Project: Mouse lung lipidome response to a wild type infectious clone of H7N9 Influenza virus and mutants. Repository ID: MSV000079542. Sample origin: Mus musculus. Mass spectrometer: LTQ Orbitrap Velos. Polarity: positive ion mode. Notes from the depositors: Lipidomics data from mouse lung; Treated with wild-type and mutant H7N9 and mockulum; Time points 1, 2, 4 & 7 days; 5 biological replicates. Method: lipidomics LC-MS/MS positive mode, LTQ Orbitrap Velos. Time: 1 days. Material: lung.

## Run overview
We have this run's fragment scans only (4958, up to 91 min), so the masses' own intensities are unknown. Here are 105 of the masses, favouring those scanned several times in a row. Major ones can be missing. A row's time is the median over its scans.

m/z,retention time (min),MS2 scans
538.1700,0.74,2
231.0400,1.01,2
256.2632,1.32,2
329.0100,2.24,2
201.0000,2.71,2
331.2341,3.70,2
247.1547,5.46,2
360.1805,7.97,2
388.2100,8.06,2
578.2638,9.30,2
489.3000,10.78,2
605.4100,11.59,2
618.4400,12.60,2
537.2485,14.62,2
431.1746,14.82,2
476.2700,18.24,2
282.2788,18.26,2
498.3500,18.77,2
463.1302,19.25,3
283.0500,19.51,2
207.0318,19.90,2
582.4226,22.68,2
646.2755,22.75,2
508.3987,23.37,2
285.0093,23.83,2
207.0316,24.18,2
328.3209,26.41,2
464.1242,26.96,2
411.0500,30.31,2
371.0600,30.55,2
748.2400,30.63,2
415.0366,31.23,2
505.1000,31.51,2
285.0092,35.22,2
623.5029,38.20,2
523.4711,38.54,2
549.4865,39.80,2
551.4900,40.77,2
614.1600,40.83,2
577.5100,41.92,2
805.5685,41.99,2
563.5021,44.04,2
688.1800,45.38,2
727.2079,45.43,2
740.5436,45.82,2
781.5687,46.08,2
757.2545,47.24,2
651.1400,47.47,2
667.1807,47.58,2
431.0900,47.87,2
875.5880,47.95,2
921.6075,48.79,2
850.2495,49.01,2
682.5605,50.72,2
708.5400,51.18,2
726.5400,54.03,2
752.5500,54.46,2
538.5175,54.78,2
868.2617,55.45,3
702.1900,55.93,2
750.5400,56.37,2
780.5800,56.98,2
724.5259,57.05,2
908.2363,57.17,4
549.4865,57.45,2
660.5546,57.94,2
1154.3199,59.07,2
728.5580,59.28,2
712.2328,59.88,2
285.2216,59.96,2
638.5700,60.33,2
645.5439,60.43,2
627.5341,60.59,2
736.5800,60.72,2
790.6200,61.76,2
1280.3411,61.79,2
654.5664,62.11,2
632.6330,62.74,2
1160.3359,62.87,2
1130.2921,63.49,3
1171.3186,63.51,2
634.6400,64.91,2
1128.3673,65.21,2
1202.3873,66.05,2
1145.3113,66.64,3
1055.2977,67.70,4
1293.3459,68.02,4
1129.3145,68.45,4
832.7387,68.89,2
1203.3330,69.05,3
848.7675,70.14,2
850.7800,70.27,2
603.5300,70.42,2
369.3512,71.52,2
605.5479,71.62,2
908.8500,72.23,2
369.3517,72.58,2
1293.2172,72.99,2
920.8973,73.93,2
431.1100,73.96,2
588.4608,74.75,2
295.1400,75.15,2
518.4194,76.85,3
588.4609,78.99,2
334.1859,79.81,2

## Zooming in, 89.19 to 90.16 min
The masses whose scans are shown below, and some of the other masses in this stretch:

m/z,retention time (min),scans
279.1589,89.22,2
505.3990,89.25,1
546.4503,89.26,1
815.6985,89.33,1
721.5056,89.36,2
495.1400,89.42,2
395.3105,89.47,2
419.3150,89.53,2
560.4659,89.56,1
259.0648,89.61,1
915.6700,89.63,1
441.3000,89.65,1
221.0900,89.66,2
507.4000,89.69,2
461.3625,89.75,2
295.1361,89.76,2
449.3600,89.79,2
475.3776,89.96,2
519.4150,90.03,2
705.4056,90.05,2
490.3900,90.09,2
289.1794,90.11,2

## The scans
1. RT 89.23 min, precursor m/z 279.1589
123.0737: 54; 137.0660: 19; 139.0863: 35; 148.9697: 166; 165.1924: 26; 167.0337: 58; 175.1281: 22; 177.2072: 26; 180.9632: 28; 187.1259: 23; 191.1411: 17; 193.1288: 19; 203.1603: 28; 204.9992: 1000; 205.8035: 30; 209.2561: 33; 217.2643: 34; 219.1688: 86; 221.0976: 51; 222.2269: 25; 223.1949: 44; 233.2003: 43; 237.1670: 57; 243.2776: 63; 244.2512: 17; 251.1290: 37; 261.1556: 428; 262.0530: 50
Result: Composition C16H23O4+; not identified further. A better scan would help confirm this. Much of the strong signal is not assigned to this ion.

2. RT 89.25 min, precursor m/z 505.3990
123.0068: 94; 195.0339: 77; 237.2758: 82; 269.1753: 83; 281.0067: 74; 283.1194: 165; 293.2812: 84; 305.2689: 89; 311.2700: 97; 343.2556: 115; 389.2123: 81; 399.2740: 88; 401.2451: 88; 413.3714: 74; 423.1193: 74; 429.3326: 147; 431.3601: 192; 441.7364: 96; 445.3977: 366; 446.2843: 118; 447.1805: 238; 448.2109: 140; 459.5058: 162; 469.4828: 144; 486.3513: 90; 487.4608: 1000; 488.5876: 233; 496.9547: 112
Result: Tentative composition C30H53N2O4+. A better scan would help confirm this. Much of the strong signal is not assigned to this ion.

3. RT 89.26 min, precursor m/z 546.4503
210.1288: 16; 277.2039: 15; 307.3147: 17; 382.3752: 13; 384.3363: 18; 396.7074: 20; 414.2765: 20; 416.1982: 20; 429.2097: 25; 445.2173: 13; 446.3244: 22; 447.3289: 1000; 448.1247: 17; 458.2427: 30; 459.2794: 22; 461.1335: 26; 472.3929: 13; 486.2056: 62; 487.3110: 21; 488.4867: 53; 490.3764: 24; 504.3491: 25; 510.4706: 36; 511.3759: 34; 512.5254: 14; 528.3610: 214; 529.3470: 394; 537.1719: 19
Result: Tentative composition C34H60NO4+. A better scan would help confirm this. Much of the strong signal is not assigned to this ion.

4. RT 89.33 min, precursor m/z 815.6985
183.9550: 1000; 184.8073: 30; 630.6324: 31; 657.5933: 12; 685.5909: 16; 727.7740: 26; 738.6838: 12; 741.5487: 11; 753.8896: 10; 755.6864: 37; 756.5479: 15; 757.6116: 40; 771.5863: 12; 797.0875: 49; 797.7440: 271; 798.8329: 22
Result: Tentative composition C47H96N2O6P+.

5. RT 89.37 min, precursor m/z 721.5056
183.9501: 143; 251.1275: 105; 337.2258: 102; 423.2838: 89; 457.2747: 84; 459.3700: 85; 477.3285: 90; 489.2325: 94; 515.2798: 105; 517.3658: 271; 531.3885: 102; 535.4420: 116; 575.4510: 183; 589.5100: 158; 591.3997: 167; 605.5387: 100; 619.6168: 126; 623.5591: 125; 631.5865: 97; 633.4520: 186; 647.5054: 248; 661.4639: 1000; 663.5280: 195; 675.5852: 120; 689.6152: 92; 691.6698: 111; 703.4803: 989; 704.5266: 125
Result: Precursor loses C2H2O3 to 647.5054, C6H10O4 to 575.4510. No formula scored well. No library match.

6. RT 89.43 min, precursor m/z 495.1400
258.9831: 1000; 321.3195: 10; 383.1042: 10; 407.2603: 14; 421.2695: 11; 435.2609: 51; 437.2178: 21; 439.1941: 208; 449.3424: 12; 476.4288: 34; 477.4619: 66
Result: Ranked ion formulas (unconfirmed): C25H23N2O9+ 0.09. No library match.

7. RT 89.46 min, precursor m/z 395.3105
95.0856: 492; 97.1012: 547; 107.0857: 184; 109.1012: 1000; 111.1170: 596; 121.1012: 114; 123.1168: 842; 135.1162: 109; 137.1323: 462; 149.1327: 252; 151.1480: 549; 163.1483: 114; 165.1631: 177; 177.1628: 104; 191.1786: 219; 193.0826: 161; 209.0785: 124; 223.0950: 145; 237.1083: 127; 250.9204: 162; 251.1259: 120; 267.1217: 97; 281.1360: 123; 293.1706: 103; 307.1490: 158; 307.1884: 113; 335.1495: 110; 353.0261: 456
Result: Low-mass fragments fit 165.1631 C12H21+, 163.1483 C12H19+, 151.1480 C11H19+, 149.1327 C11H17+, 137.1323 C10H17+, 135.1162 C10H15+, 123.1168 C9H15+, 121.1012 C9H13+, 111.1170 C8H15+, 109.1012 C8H13+, 107.0857 C8H11+, 97.1012 C7H13+, 95.0856 C7H11+. Ranked ion formulas (unconfirmed): C19H43N2O6+ 0.08. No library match.

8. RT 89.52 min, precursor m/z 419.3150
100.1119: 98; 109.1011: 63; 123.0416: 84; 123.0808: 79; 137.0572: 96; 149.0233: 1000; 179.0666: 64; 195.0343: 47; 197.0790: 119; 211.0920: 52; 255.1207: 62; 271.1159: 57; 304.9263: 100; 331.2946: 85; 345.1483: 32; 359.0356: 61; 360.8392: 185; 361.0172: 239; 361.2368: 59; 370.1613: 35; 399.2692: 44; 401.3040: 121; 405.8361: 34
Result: Tentatively Diisononyl phthalate, CC(C)CCCCCCOC(=O)c1ccccc1C(=O)OCCCCCCC(C)C or a related isomer (C26H42O4, [M+H]+). Confidence 0.55.
Chance of each structure for C26H42O4 [M+H]+:
- Diisononyl phthalate, CC(C)CCCCCCOC(=O)c1ccccc1C(=O)OCCCCCCC(C)C, p=0.50
- none of these, p=0.50
Assigned peaks:
- 401.3040 = C26H41O3+ (loss of H2O)
- 361.2368 = C22H33O4+ (loss of C4H10)
- 149.0233 = C8H5O3+
- 123.0808 = C8H11O+
- 109.1011 = C8H13+

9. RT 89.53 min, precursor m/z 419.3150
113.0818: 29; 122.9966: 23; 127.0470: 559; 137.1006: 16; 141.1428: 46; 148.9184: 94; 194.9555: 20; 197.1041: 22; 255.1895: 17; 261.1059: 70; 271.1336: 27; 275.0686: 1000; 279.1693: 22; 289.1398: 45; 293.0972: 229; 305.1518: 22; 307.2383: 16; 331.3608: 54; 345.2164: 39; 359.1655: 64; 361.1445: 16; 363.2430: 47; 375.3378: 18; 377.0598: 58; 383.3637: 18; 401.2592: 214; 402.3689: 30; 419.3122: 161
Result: Tentative composition C26H43O4+. A better scan would help confirm this. Much of the strong signal is not assigned to this ion.

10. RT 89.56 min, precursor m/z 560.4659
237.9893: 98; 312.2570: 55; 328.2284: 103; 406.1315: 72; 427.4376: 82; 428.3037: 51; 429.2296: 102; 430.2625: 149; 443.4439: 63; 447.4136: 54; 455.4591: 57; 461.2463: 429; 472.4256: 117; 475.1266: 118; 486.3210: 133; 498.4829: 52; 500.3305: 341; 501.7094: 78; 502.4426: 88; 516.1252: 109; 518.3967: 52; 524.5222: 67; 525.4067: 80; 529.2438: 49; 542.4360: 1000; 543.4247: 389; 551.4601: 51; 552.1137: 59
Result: Tentative composition C35H62NO4+. A better scan would help confirm this.

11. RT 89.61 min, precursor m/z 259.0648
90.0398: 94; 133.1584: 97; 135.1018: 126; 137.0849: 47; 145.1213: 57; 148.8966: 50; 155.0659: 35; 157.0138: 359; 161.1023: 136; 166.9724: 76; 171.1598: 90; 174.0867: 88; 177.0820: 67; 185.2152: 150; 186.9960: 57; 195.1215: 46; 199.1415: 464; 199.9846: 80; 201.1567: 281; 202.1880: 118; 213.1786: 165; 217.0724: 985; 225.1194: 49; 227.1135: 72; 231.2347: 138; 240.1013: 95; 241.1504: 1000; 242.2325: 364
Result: Low-mass fragments fit 157.0138 C6H5O5+. No formula scored well. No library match.

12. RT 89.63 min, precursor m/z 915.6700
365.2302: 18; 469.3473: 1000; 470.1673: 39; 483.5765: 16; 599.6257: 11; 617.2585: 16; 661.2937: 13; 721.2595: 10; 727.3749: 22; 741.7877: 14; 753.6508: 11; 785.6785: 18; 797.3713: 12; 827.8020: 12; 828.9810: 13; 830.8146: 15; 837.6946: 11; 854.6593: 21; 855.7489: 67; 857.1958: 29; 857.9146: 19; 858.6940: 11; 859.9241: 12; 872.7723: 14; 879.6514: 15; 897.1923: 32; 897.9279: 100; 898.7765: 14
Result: Tentative composition C56H92NaO8+. A better scan would help confirm this. Confidence 0.70.
Assigned peaks:
- 469.3473 = C34H45O+

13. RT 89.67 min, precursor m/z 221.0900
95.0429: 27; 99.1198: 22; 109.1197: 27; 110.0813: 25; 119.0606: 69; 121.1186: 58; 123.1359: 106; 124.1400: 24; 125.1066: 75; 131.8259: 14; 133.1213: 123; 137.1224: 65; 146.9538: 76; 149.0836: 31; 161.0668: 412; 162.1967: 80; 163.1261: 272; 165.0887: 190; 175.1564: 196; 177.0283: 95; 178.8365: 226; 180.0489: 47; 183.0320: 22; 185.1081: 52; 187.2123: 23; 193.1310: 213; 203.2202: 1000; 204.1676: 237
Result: Low-mass fragments fit 125.1066 C7H13N2+. No formula scored well. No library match.

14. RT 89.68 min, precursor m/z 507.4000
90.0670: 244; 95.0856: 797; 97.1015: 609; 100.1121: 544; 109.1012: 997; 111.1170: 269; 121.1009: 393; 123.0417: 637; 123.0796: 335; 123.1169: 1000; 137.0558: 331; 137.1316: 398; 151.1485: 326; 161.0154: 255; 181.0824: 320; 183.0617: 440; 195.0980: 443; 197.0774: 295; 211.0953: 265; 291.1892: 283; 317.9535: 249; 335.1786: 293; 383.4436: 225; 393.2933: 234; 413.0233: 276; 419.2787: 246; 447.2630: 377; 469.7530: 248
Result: Low-mass fragments fit 151.1485 C11H19+, 123.1169 C9H15+, 121.1009 C9H13+, 111.1170 C8H15+, 109.1012 C8H13+, 100.1121 C6H14N+, 97.1015 C7H13+, 95.0856 C7H11+. No formula scored well. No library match.

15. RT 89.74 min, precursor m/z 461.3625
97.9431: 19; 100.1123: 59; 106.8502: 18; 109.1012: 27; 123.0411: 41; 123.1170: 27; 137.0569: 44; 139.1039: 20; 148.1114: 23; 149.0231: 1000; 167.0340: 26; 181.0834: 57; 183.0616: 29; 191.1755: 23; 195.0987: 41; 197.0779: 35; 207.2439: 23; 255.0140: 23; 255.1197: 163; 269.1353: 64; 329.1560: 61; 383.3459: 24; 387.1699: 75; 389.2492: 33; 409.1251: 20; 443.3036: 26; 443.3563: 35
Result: C29H49O4+; most likely C29H48O4 as [M+H]+. No structure assigned. Confidence 0.86. Likely class: Benzene and substituted derivatives. A better scan would help confirm this.
Chance of each structure for C29H48O4 [M+H]+:
- 1-O-decyl 2-O-undecyl benzene-1,2-dicarboxylate, CCCCCCCCCCCOC(=O)c1ccccc1C(=O)OCCCCCCCCCC, p=0.13
- 2-henicosoxycarbonylbenzoic acid, CCCCCCCCCCCCCCCCCCCCCOC(=O)c1ccccc1C(=O)O, p=0.08
- none of these, p=0.79
Assigned peaks:
- 149.0231 = C8H5O3+

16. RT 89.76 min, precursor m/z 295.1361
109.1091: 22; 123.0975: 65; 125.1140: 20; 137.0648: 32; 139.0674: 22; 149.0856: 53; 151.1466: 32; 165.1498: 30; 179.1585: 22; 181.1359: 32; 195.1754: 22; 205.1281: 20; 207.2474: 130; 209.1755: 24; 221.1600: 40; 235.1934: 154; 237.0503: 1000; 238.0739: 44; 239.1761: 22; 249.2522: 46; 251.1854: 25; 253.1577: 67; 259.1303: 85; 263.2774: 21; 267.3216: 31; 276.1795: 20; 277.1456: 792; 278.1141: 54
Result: Reads as siloxane background ion. A better scan would help confirm this. Confidence 0.93.

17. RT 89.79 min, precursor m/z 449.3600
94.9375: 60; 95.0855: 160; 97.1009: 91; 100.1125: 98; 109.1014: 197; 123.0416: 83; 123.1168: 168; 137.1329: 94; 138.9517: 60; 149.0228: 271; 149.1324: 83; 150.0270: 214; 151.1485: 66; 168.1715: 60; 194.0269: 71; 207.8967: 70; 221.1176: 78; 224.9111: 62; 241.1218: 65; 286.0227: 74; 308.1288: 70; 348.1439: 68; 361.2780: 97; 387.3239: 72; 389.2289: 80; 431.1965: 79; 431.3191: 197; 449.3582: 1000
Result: Low-mass fragments fit 151.1485 C11H19+, 149.1324 C11H17+, 137.1329 C10H17+, 123.1168 C9H15+, 109.1014 C8H13+, 100.1125 C6H14N+, 97.1009 C7H13+, 95.0855 C7H11+. No formula scored well. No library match.

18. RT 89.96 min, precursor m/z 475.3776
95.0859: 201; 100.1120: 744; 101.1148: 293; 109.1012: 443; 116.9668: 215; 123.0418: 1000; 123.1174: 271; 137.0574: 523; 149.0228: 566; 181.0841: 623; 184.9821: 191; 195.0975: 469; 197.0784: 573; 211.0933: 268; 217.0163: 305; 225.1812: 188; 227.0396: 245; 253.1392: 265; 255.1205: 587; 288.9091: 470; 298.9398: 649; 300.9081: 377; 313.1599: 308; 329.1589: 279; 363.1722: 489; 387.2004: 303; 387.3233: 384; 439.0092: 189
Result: Tentative composition C30H51O4+. This ion alone may not settle the call.

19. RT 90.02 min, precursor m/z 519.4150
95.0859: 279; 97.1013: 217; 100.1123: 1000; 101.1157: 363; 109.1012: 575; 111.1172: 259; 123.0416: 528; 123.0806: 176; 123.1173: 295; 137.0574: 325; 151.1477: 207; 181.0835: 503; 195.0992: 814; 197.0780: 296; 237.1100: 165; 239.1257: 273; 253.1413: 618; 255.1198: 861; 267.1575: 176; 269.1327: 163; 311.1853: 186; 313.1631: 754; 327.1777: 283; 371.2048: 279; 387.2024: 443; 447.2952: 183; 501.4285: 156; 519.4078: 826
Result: Low-mass fragments fit 151.1477 C11H19+, 123.1173 C9H15+, 123.0806 C8H11O+, 111.1172 C8H15+, 109.1012 C8H13+, 100.1123 C6H14N+, 97.1013 C7H13+, 95.0859 C7H11+. No formula scored well. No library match.

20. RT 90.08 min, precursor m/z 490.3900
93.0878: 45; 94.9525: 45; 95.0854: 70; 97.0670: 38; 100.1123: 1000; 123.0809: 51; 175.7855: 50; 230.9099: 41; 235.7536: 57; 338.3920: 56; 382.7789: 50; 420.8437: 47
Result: Tentative composition C30H52NO4+. A better scan would help confirm this. Confidence 0.74.
Assigned peaks:
- 123.0809 = C8H11O+
- 100.1123 = C6H14N+
- 95.0854 = C7H11+

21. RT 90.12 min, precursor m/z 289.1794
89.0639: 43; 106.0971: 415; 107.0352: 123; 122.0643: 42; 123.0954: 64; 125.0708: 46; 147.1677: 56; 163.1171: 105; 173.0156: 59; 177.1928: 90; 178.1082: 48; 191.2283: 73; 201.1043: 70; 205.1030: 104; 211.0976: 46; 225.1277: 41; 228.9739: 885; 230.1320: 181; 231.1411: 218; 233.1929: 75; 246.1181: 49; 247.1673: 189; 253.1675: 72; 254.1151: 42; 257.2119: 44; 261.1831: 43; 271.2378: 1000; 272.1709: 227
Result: Low-mass fragments fit 106.0971 C3H12N3O+. No formula scored well. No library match.

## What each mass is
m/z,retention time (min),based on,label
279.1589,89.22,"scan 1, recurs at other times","probably C16H23O4+ (the spectrum may be mixed) (perhaps background, or a peak's tail)"
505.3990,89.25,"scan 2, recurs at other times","tentatively C30H53N2O4+ (the spectrum may be mixed) (perhaps background, or a peak's tail)"
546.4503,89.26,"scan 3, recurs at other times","tentatively C34H60NO4+ (the spectrum may be mixed) (perhaps background, or a peak's tail)"
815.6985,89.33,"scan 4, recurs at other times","tentatively C47H96N2O6P+ (perhaps background, or a peak's tail)"
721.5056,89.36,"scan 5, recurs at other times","no label (perhaps background, or a peak's tail)"
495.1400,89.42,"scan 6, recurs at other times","no label (perhaps background, or a peak's tail)"
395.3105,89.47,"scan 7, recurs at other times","no label (perhaps background, or a peak's tail)"
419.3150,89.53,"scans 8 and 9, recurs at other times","tentatively Diisononyl phthalate or an isomer, C26H42O4 [M+H]+, usually a lab contaminant (perhaps background, or a peak's tail)"
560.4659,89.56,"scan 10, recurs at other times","tentatively C35H62NO4+ (perhaps background, or a peak's tail)"
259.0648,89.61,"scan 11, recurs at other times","no label (perhaps background, or a peak's tail)"
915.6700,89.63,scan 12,tentatively C56H92NaO8+
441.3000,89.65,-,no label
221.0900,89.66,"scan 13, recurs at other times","no label (perhaps background, or a peak's tail)"
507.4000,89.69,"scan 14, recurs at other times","no label (perhaps background, or a peak's tail)"
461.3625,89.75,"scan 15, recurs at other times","probably C29H48O4 [M+H]+ (perhaps background, or a peak's tail)"
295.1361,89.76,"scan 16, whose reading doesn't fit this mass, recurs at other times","no label (perhaps background, or a peak's tail)"
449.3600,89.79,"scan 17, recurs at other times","no label (perhaps background, or a peak's tail)"
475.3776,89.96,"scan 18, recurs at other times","tentatively C30H51O4+ (perhaps background, or a peak's tail)"
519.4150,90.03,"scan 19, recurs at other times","no label (perhaps background, or a peak's tail)"
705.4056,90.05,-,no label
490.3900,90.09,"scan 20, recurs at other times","tentatively C30H52NO4+ (perhaps background, or a peak's tail)"
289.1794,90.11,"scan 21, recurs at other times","no label (perhaps background, or a peak's tail)"